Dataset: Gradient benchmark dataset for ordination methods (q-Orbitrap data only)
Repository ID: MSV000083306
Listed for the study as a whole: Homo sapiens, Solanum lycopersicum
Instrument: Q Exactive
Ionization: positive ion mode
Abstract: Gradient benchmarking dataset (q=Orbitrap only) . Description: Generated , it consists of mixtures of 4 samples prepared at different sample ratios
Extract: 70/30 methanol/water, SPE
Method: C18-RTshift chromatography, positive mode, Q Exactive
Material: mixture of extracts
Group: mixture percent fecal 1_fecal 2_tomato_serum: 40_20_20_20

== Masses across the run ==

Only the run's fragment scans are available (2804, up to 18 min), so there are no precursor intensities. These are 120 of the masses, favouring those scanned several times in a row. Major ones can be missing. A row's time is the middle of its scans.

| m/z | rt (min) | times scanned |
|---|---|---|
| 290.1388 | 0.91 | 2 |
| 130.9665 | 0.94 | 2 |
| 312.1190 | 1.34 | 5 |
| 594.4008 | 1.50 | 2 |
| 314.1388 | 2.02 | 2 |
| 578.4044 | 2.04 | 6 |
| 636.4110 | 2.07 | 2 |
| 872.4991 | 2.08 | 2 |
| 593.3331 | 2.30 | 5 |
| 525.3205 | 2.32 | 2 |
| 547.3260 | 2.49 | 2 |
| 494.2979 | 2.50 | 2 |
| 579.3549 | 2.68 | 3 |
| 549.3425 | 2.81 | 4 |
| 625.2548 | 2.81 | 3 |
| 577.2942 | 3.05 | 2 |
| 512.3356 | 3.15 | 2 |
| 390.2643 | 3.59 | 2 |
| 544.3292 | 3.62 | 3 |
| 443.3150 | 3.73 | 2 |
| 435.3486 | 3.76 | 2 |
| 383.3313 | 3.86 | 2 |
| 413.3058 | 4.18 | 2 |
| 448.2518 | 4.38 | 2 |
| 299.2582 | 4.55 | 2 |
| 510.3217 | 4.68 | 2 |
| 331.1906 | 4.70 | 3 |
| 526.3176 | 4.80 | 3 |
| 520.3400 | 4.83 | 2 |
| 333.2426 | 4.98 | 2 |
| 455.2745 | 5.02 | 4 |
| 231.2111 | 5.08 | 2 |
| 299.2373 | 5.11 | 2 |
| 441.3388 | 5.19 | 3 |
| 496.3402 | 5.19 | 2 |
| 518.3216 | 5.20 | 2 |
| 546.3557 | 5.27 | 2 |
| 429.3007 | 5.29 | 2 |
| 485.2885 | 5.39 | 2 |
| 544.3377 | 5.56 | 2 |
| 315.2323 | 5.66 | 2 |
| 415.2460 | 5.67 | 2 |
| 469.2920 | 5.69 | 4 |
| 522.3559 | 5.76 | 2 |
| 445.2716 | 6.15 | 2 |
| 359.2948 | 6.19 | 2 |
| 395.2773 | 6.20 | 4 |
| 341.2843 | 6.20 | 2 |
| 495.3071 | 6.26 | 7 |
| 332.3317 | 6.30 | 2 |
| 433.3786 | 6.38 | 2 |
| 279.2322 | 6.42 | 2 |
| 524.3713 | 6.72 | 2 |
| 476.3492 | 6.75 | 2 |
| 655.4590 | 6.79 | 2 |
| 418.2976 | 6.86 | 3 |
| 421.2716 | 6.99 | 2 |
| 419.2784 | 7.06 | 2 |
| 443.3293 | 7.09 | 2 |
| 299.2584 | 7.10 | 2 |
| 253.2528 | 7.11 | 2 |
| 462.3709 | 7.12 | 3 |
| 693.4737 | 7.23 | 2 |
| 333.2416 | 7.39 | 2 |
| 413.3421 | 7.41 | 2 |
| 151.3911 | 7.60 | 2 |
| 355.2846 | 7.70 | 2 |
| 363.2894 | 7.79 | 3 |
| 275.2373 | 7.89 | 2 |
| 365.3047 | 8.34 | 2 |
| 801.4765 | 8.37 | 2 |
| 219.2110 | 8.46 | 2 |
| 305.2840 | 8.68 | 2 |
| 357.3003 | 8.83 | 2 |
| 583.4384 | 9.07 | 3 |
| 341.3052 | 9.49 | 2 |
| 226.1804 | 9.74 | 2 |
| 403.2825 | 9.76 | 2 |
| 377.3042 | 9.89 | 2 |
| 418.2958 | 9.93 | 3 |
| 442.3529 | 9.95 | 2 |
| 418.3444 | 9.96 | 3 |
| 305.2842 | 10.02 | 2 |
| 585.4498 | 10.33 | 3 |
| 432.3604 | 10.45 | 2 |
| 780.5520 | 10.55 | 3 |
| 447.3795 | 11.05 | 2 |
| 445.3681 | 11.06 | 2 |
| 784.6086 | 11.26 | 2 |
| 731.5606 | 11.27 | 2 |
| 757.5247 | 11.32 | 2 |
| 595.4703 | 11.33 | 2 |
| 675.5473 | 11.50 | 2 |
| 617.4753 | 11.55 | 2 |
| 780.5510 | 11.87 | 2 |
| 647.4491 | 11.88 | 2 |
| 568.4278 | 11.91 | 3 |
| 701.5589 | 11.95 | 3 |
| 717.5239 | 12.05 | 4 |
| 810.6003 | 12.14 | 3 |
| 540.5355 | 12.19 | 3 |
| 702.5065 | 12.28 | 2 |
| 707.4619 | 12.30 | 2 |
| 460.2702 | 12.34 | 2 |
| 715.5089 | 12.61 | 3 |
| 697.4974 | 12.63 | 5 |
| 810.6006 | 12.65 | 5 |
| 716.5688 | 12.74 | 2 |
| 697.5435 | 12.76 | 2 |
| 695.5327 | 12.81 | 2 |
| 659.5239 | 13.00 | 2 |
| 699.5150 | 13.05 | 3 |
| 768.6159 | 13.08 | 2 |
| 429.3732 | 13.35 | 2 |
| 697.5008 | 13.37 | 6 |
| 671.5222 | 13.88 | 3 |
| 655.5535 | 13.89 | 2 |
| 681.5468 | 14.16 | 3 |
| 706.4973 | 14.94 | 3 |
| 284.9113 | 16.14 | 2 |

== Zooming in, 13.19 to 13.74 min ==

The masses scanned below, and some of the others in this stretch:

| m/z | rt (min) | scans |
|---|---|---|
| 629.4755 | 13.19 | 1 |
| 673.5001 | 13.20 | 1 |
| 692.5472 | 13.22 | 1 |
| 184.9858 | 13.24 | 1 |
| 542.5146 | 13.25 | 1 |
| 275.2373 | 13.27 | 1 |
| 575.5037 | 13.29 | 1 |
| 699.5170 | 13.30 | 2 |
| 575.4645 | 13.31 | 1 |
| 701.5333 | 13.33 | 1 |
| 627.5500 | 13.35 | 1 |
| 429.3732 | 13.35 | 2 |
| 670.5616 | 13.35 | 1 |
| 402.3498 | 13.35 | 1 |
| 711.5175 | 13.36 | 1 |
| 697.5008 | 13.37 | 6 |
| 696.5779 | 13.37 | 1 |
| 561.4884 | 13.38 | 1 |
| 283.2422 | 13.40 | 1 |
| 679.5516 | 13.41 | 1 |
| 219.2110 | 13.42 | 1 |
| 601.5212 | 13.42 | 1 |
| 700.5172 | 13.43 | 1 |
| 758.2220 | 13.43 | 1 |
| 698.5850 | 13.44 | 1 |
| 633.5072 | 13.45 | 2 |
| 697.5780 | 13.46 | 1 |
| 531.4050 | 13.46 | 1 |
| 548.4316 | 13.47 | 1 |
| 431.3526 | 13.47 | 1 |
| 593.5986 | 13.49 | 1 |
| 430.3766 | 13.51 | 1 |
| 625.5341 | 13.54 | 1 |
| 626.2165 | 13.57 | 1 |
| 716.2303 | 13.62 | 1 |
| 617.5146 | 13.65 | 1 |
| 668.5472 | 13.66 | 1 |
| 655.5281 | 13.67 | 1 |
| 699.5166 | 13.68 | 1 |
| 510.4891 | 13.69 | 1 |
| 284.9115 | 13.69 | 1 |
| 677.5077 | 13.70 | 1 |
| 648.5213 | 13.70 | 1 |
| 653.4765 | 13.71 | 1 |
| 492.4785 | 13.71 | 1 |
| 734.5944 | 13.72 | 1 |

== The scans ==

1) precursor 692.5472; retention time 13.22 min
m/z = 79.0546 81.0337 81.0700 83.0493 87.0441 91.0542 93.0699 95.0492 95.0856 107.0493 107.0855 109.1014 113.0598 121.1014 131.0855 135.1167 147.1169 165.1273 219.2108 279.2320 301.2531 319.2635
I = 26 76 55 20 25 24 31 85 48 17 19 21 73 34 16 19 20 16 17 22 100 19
Formula candidates: C41H74NO7+ 0.89. The first would be C41H73NO7 as [M+H]+. Under C41H74NO7+: assigned product ions: 319.2635 C21H35O2+, 301.2531 C21H33O+, 279.2320 C18H31O2+, 219.2108 C16H27+, 165.1273 C11H17O+, 147.1169 C11H15+, 131.0855 C10H11+, 113.0598 C6H9O2+, 109.1014 C8H13+, 107.0855 C8H11+, 107.0493 C7H7O+, 95.0856 C7H11+, 95.0492 C6H7O+, 93.0699 C7H9+, 91.0542 C7H7+, 87.0441 C4H7O2+, 83.0493 C5H7O+, 81.0700 C6H9+, 81.0337 C5H5O+, 79.0546 C6H7+.

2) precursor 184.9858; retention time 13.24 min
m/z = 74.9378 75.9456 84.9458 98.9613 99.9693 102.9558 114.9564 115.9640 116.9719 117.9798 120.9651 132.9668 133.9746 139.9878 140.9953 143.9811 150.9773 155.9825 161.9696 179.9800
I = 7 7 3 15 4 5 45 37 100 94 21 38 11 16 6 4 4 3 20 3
Likely inorganic or metal-containing ion. Confidence 0.80.

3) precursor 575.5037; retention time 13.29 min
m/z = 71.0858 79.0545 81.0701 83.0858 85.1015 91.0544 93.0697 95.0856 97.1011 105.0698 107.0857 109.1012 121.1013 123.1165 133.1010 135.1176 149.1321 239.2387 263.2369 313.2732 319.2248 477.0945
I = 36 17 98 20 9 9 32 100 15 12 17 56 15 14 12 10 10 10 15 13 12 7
Best ion formula, uncertain: C37H67O4+. This scan alone may not settle the call. Confidence 0.62.
Peak formulas, by exact mass: m/z 313.2732 C19H37O3+; m/z 263.2369 C18H31O+; m/z 149.1321 C11H17+; m/z 109.1012 C8H13+; m/z 107.0857 C8H11+; m/z 105.0698 C8H9+; m/z 97.1011 C7H13+; m/z 95.0856 C7H11+; m/z 93.0697 C7H9+; m/z 91.0544 C7H7+; m/z 85.1015 C6H13+; m/z 83.0858 C6H11+; m/z 81.0701 C6H9+; m/z 79.0545 C6H7+; m/z 71.0858 C5H11+

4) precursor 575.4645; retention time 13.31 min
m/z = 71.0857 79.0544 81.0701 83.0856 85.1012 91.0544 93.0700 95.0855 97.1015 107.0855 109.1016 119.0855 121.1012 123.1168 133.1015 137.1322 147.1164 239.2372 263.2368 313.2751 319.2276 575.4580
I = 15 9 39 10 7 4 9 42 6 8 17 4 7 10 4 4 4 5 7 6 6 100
Formula candidates: C31H63N2O7+ 0.22. Small ions: 147.1164 C11H15+, 137.1322 C10H17+, 119.0855 C9H11+, 109.1016 C8H13+, 107.0855 C8H11+, 97.1015 C7H13+, 95.0855 C7H11+, 93.0700 C7H9+, 91.0544 C7H7+, 85.1012 C6H13+, 83.0856 C6H11+, 81.0701 C6H9+, 79.0544 C6H7+, 71.0857 C5H11+.

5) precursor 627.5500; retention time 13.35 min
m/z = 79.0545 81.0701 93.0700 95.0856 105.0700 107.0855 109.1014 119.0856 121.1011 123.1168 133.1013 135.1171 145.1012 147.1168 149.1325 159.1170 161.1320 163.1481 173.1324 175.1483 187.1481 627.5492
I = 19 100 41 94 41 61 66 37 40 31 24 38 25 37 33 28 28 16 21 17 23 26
Formula candidates: C45H71O+ 0.75. Under C45H71O+: assigned product ions: 187.1481 C14H19+, 175.1483 C13H19+, 173.1324 C13H17+, 163.1481 C12H19+, 161.1320 C12H17+, 159.1170 C12H15+, 149.1325 C11H17+, 147.1168 C11H15+, 145.1012 C11H13+, 119.0856 C9H11+, 109.1014 C8H13+, 107.0855 C8H11+, 105.0700 C8H9+, 95.0856 C7H11+, 93.0700 C7H9+, 81.0701 C6H9+, 79.0545 C6H7+.

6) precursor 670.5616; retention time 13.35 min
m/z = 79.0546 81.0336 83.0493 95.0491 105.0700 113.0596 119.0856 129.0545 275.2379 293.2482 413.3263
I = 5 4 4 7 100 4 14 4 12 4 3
Formula candidates: C39H76NO7+ 0.86. The first would be C39H75NO7 as [M+H]+. Under C39H76NO7+: fragments: 293.2482 C19H33O2+, 275.2379 C19H31O+, 129.0545 C6H9O3+, 119.0856 C9H11+, 113.0596 C6H9O2+, 105.0700 C8H9+, 95.0491 C6H7O+, 83.0493 C5H7O+, 81.0336 C5H5O+, 79.0546 C6H7+.

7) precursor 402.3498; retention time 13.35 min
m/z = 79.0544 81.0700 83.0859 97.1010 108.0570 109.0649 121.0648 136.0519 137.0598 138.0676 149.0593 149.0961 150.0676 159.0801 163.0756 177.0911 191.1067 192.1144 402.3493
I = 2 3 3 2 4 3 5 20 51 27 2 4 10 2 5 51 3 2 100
Small ions: 149.0961 C10H13O+, 137.0598 C8H9O2+, 121.0648 C8H9O+, 109.0649 C7H9O+, 83.0859 C6H11+, 81.0700 C6H9+.

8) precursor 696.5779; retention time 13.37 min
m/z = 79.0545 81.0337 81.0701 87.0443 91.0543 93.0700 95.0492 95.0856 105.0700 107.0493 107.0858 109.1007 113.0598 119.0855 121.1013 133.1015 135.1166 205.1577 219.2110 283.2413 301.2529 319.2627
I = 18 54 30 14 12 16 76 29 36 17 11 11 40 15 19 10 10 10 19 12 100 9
Best ion formula, uncertain: C41H78NO7+. Confidence 0.65.
Peak formulas, by exact mass: m/z 319.2627 C21H35O2+; m/z 301.2529 C21H33O+; m/z 283.2413 C21H31+; m/z 219.2110 C16H27+; m/z 119.0855 C9H11+; m/z 113.0598 C6H9O2+; m/z 109.1007 C8H13+; m/z 107.0858 C8H11+; m/z 107.0493 C7H7O+; m/z 105.0700 C8H9+; m/z 95.0856 C7H11+; m/z 95.0492 C6H7O+; m/z 93.0700 C7H9+; m/z 91.0543 C7H7+; m/z 87.0443 C4H7O2+; m/z 81.0701 C6H9+; m/z 81.0337 C5H5O+; m/z 79.0545 C6H7+

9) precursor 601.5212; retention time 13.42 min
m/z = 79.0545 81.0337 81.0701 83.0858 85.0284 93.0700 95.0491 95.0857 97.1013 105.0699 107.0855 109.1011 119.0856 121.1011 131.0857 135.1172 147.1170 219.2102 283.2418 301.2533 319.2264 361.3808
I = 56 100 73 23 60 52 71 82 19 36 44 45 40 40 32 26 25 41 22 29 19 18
Best ion formula, uncertain: C39H69O4+. This scan alone may not settle the call. Confidence 0.75.
Peak formulas, by exact mass: m/z 319.2264 C20H31O3+; m/z 301.2533 C21H33O+; m/z 283.2418 C21H31+; m/z 219.2102 C16H27+; m/z 147.1170 C11H15+; m/z 131.0857 C10H11+; m/z 119.0856 C9H11+; m/z 109.1011 C8H13+; m/z 107.0855 C8H11+; m/z 105.0699 C8H9+; m/z 97.1013 C7H13+; m/z 95.0857 C7H11+; m/z 95.0491 C6H7O+; m/z 93.0700 C7H9+; m/z 85.0284 C4H5O2+; m/z 83.0858 C6H11+; m/z 81.0701 C6H9+; m/z 81.0337 C5H5O+; m/z 79.0545 C6H7+

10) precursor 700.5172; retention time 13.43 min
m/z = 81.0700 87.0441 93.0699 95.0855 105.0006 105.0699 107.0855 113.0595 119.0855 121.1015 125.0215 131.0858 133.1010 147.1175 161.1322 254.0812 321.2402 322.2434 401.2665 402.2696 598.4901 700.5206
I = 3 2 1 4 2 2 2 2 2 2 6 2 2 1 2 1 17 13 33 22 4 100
Small ions: 161.1322 C12H17+, 119.0855 C9H11+, 113.0595 C6H9O2+, 107.0855 C8H11+, 105.0699 C8H9+, 95.0855 C7H11+, 87.0441 C4H7O2+, 81.0700 C6H9+.

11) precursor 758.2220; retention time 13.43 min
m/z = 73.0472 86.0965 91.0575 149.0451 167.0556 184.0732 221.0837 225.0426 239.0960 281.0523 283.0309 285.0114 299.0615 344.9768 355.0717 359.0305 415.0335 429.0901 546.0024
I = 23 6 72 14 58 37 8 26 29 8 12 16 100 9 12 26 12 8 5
Likely siloxane background ion. Confidence 0.95.

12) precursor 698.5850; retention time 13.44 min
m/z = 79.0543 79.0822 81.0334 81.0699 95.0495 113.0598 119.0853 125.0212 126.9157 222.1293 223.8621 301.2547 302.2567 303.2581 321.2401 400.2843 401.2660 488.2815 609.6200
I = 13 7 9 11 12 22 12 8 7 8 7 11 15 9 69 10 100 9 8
Small ions: 119.0853 C9H11+, 113.0598 C6H9O2+, 95.0495 C6H7O+, 81.0699 C6H9+, 81.0334 C5H5O+, 79.0543 C6H7+.

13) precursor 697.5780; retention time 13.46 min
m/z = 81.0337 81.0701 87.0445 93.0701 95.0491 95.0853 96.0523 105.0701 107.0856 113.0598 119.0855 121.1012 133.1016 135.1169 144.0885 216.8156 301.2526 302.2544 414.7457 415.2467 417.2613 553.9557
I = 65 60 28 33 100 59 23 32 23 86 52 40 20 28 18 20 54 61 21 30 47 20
Formula candidates: C45H77O5+ 0.53. The first would be C45H76O5 as [M+H]+. Under C45H77O5+: fragment formulas: 415.2467 C25H35O5+, 301.2526 C21H33O+, 119.0855 C9H11+, 113.0598 C6H9O2+, 107.0856 C8H11+, 105.0701 C8H9+, 95.0853 C7H11+, 95.0491 C6H7O+, 93.0701 C7H9+, 87.0445 C4H7O2+, 81.0701 C6H9+, 81.0337 C5H5O+.

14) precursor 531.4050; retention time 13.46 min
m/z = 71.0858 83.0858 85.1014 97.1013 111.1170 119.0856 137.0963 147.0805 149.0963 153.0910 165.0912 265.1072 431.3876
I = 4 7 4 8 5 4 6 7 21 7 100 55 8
[M+H]+ of C33H54O5; a weak lead is Cc1c(C)c(OC(=O)CCC(=O)O)c(C)c2c1CCC(C)(CCCC(C)CCCC(C)CCCC(C)C)O2 or something close to it. Confidence 0.53.
Peak formulas, by exact mass: m/z 431.3876 C29H51O2+; m/z 265.1072 C14H17O5+; m/z 165.0912 C10H13O2+; m/z 153.0910 C9H13O2+; m/z 149.0963 C10H13O+; m/z 147.0805 C10H11O+; m/z 137.0963 C9H13O+; m/z 119.0856 C9H11+; m/z 111.1170 C8H15+; m/z 97.1013 C7H13+; m/z 83.0858 C6H11+; m/z 71.0858 C5H11+

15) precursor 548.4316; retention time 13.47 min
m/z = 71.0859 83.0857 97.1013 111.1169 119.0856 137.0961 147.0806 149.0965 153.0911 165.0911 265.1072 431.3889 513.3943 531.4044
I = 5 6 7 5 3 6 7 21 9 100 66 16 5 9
Elutes with scan 14, and the two masses fit one molecule, C33H54O5, as [M+H]+ there and [M+NH4]+ here. Going by this scan only: [M+NH4]+ of C33H54O5; a weak lead is vitamin e succinate, Cc1c(C)c2c(c(C)c1OC(=O)CCC(=O)O)CCC(C)(CCCC(C)CCCC(C)CCCC(C)C)O2 or something close to it. Confidence 0.50.
Peak formulas, by exact mass: m/z 531.4044 C33H55O5+ loss of NH3; m/z 513.3943 C33H53O4+ loss of H2O + NH3; m/z 431.3889 C29H51O2+; m/z 265.1072 C14H17O5+; m/z 165.0911 C10H13O2+; m/z 153.0911 C9H13O2+; m/z 149.0965 C10H13O+; m/z 147.0806 C10H11O+; m/z 137.0961 C9H13O+; m/z 111.1169 C8H15+; m/z 97.1013 C7H13+; m/z 83.0857 C6H11+; m/z 71.0859 C5H11+

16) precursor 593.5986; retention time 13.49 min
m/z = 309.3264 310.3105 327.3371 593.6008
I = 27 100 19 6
[M+H]+ of C38H76N2O2; a weak lead is CCCCCCCCCCCCCCCCCC(=O)NCCNC(=O)CCCCCCCCCCCCCCCCC or something close to it. Confidence 0.52. Likely class: Fatty Acyls.
Peak formulas, by exact mass: m/z 593.6008 C38H77N2O2+ precursor; m/z 327.3371 C20H43N2O+; m/z 310.3105 C20H40NO+; m/z 309.3264 C20H41N2+
Ranked candidates for C38H76N2O2 [M+H]+: CCCCCCCCCCCCCCCCCC(=O)NCCNC(=O)CCCCCCCCCCCCCCCCC: 0.44; not listed: 0.56

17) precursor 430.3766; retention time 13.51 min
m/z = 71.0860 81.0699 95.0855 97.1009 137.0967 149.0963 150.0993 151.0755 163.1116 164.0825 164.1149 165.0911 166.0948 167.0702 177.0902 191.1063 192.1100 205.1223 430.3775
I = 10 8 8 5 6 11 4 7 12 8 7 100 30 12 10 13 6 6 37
Best ion formula, uncertain: C29H49O2+. What was isolated is the M+1 isotope of that ion. Confidence 0.89.

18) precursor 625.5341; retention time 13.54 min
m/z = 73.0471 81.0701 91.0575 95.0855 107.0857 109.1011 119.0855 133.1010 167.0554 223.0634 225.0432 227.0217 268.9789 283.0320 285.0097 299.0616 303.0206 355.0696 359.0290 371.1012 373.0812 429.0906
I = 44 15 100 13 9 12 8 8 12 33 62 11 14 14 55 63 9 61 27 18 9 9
Likely siloxane background ion. Confidence 0.95.

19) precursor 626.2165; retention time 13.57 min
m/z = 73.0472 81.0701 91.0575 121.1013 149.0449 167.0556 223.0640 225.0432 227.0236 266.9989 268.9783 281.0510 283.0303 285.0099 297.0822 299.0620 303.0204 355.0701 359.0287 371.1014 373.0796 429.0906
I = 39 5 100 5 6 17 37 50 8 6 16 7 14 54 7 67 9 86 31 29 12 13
Likely siloxane background ion. Confidence 0.95.

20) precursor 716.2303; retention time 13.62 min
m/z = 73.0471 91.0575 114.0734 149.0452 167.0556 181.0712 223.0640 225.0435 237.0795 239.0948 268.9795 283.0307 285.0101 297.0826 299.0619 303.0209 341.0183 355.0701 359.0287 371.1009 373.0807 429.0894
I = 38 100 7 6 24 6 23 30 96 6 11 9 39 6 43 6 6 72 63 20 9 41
Likely siloxane background ion. Confidence 0.95.

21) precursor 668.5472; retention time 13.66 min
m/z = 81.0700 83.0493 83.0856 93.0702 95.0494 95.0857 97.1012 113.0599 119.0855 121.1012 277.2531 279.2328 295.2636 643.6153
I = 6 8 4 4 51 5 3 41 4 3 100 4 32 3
C39H74NO7+; most likely C39H70O7 as [M+NH4]+. No structure assigned. Confidence 0.87. Likely class: Fatty Acyls.
Peak formulas, by exact mass: m/z 295.2636 C19H35O2+; m/z 277.2531 C19H33O+; m/z 119.0855 C9H11+; m/z 113.0599 C6H9O2+; m/z 95.0857 C7H11+; m/z 95.0494 C6H7O+; m/z 93.0702 C7H9+; m/z 83.0493 C5H7O+; m/z 81.0700 C6H9+
Ranked candidates for C39H70O7 [M+NH4]+: calamistrin B, CCCCCCCCCCCCC(O)C1CCC(C(CC(O)CCCCCCCCCCCCC2=CC(C)OC2=O)OC(C)=O)O1: 0.06; CCCCCCCCCCCCCCC(O)C1CCC(C(CC(O)CCCCCCCCCCC2=CC(C)OC2=O)OC(C)=O)O1: 0.04; not listed: 0.90

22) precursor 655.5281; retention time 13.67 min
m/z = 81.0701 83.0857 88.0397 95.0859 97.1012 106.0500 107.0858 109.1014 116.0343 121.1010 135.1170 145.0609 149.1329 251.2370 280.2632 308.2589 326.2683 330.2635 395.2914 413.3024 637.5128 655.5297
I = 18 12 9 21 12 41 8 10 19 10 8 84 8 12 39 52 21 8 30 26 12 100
C37H71N2O7+; most likely C37H70N2O7 as [M+H]+. No structure assigned. Confidence 0.98.
Peak formulas, by exact mass: m/z 655.5297 C37H71N2O7+ precursor; m/z 413.3024 C22H41N2O5+; m/z 395.2914 C22H39N2O4+; m/z 330.2635 C18H36NO4+; m/z 326.2683 C19H36NO3+; m/z 308.2589 C19H34NO2+; m/z 280.2632 C18H34NO+; m/z 251.2370 C17H31O+; m/z 149.1329 C11H17+; m/z 145.0609 C5H9N2O3+; m/z 116.0343 C4H6NO3+; m/z 109.1014 C8H13+; m/z 107.0858 C8H11+; m/z 106.0500 C3H8NO3+; m/z 97.1012 C7H13+; m/z 95.0859 C7H11+; m/z 88.0397 C3H6NO2+; m/z 83.0857 C6H11+; m/z 81.0701 C6H9+

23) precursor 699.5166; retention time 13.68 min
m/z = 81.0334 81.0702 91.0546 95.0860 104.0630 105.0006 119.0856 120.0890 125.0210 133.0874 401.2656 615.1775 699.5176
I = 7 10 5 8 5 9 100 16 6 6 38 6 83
Small ions: 119.0856 C9H11+, 95.0860 C7H11+, 91.0546 C7H7+, 81.0702 C6H9+, 81.0334 C5H5O+.

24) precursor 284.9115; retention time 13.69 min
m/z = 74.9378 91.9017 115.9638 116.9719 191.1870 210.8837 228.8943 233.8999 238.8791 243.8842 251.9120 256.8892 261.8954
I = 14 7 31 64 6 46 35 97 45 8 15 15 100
Likely inorganic or metal-containing ion. Confidence 0.80.

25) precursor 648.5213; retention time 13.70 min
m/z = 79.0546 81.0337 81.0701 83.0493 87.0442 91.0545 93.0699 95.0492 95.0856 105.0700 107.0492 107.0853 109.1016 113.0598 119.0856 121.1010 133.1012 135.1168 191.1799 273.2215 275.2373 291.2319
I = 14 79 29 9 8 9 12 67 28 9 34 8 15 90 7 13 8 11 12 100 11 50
Best ion formula, uncertain: C39H70NO6+. Confidence 0.54.
Peak formulas, by exact mass: m/z 291.2319 C19H31O2+; m/z 275.2373 C19H31O+; m/z 273.2215 C19H29O+; m/z 191.1799 C14H23+; m/z 119.0856 C9H11+; m/z 113.0598 C6H9O2+; m/z 109.1016 C8H13+; m/z 107.0853 C8H11+; m/z 107.0492 C7H7O+; m/z 105.0700 C8H9+; m/z 95.0856 C7H11+; m/z 95.0492 C6H7O+; m/z 93.0699 C7H9+; m/z 91.0545 C7H7+; m/z 87.0442 C4H7O2+; m/z 83.0493 C5H7O+; m/z 81.0701 C6H9+; m/z 81.0337 C5H5O+; m/z 79.0546 C6H7+

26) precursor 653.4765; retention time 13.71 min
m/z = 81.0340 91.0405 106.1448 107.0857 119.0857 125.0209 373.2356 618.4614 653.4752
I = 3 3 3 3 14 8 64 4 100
Best ion formula, uncertain: C39H66NaO6+. This scan alone may not settle the call. Confidence 0.70.
Peak formulas, by exact mass: m/z 653.4752 C39H66NaO6+ precursor; m/z 373.2356 C21H34NaO4+; m/z 125.0209 C4H6NaO3+; m/z 119.0857 C9H11+; m/z 107.0857 C8H11+; m/z 81.0340 C5H5O+

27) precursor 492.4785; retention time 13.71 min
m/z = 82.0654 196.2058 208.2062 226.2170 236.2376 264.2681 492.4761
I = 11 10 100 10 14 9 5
Likely the lipid Cer 32:1;O2 (C32H63NO3, [M+H-H2O]+). Confidence 0.73.
Peak formulas, by exact mass: m/z 492.4761 C32H62NO2+ precursor; m/z 264.2681 C18H34N+; m/z 236.2376 C16H30N+; m/z 226.2170 C14H28NO+; m/z 208.2062 C14H26N+; m/z 196.2058 C13H26N+; m/z 82.0654 C5H8N+

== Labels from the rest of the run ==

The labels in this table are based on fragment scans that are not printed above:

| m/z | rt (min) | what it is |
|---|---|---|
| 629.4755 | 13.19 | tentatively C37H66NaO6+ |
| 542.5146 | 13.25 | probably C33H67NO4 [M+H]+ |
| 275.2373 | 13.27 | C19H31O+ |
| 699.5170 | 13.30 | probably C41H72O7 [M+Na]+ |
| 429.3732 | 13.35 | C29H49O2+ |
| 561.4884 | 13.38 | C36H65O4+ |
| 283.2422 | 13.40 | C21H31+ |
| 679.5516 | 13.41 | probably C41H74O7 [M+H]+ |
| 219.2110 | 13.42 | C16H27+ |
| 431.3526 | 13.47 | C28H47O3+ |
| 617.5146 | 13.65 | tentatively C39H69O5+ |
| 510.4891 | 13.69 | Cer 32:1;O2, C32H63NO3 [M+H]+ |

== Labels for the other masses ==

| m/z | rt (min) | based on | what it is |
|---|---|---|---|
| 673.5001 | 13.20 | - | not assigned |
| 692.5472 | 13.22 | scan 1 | not assigned |
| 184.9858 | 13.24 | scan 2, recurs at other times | probably an inorganic or metal-containing ion (perhaps background, or a peak's tail) |
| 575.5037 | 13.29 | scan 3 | tentatively C37H67O4+ |
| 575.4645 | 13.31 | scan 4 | not assigned |
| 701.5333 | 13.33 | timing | probably [M+Na]+ of the molecule that gives 679.5516 (C41H74O7) |
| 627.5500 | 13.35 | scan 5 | not assigned |
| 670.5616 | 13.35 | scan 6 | not assigned |
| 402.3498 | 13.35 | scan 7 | not assigned |
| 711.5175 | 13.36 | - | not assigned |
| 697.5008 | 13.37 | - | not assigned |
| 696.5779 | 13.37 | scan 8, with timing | probably [M+NH4]+ of the molecule that gives 679.5516 (C41H74O7) |
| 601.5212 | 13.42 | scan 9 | tentatively C39H69O4+ |
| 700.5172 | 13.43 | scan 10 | not assigned |
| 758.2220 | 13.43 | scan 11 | probably a siloxane background ion |
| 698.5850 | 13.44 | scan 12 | not assigned |
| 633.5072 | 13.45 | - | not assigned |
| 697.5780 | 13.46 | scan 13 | not assigned |
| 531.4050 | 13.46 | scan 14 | tentatively Cc1c(C)c(OC(=O)CCC(=O)O)c(C)c2c1CCC(C)(CCCC(C)CCCC(C)CCCC(C)C)O2 or an isomer, C33H54O5 [M+H]+ |
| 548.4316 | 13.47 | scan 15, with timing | tentatively vitamin e succinate or an isomer, C33H54O5 [M+NH4]+, though it may just be [M+NH4]+ of the molecule that gives 531.4050 (C33H54O5) |
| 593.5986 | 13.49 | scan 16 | tentatively CCCCCCCCCCCCCCCCCC(=O)NCCNC(=O)CCCCCCCCCCCCCCCCC or an isomer, C38H76N2O2 [M+H]+, usually a lab contaminant |
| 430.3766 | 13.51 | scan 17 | perhaps an isotope peak of C29H49O2+ |
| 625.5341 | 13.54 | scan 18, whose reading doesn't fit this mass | not assigned |
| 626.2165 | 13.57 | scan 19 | probably a siloxane background ion |
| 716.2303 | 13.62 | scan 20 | probably a siloxane background ion |
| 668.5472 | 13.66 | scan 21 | probably C39H70O7 [M+NH4]+ |
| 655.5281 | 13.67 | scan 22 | probably C37H70N2O7 [M+H]+ |
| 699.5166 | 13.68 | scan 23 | not assigned |
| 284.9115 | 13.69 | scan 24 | probably an inorganic or metal-containing ion |
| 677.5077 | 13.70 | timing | probably [M+Na]+ of the molecule that gives 655.5281 (C37H70N2O7) |
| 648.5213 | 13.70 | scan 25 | tentatively C39H70NO6+ |
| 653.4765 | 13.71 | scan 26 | tentatively C39H66NaO6+ |
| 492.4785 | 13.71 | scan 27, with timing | probably [M+H-H2O]+ of the molecule that gives 510.4891 (Cer 32:1;O2) |
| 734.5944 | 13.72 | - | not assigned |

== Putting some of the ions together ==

- At 13.41 min, 3 masses probably come from one molecule, C41H74O7: 679.5516 [M+H]+, 701.5333 [M+Na]+ and 696.5779 [M+NH4]+.
- At 13.67 min, 2 masses probably come from one molecule, C37H70N2O7: 655.5281 [M+H]+ and 677.5077 [M+Na]+.
- At 13.69 min, 2 masses probably come from one molecule, Cer 32:1;O2 (C32H63NO3): 510.4891 [M+H]+ and 492.4785 [M+H-H2O]+.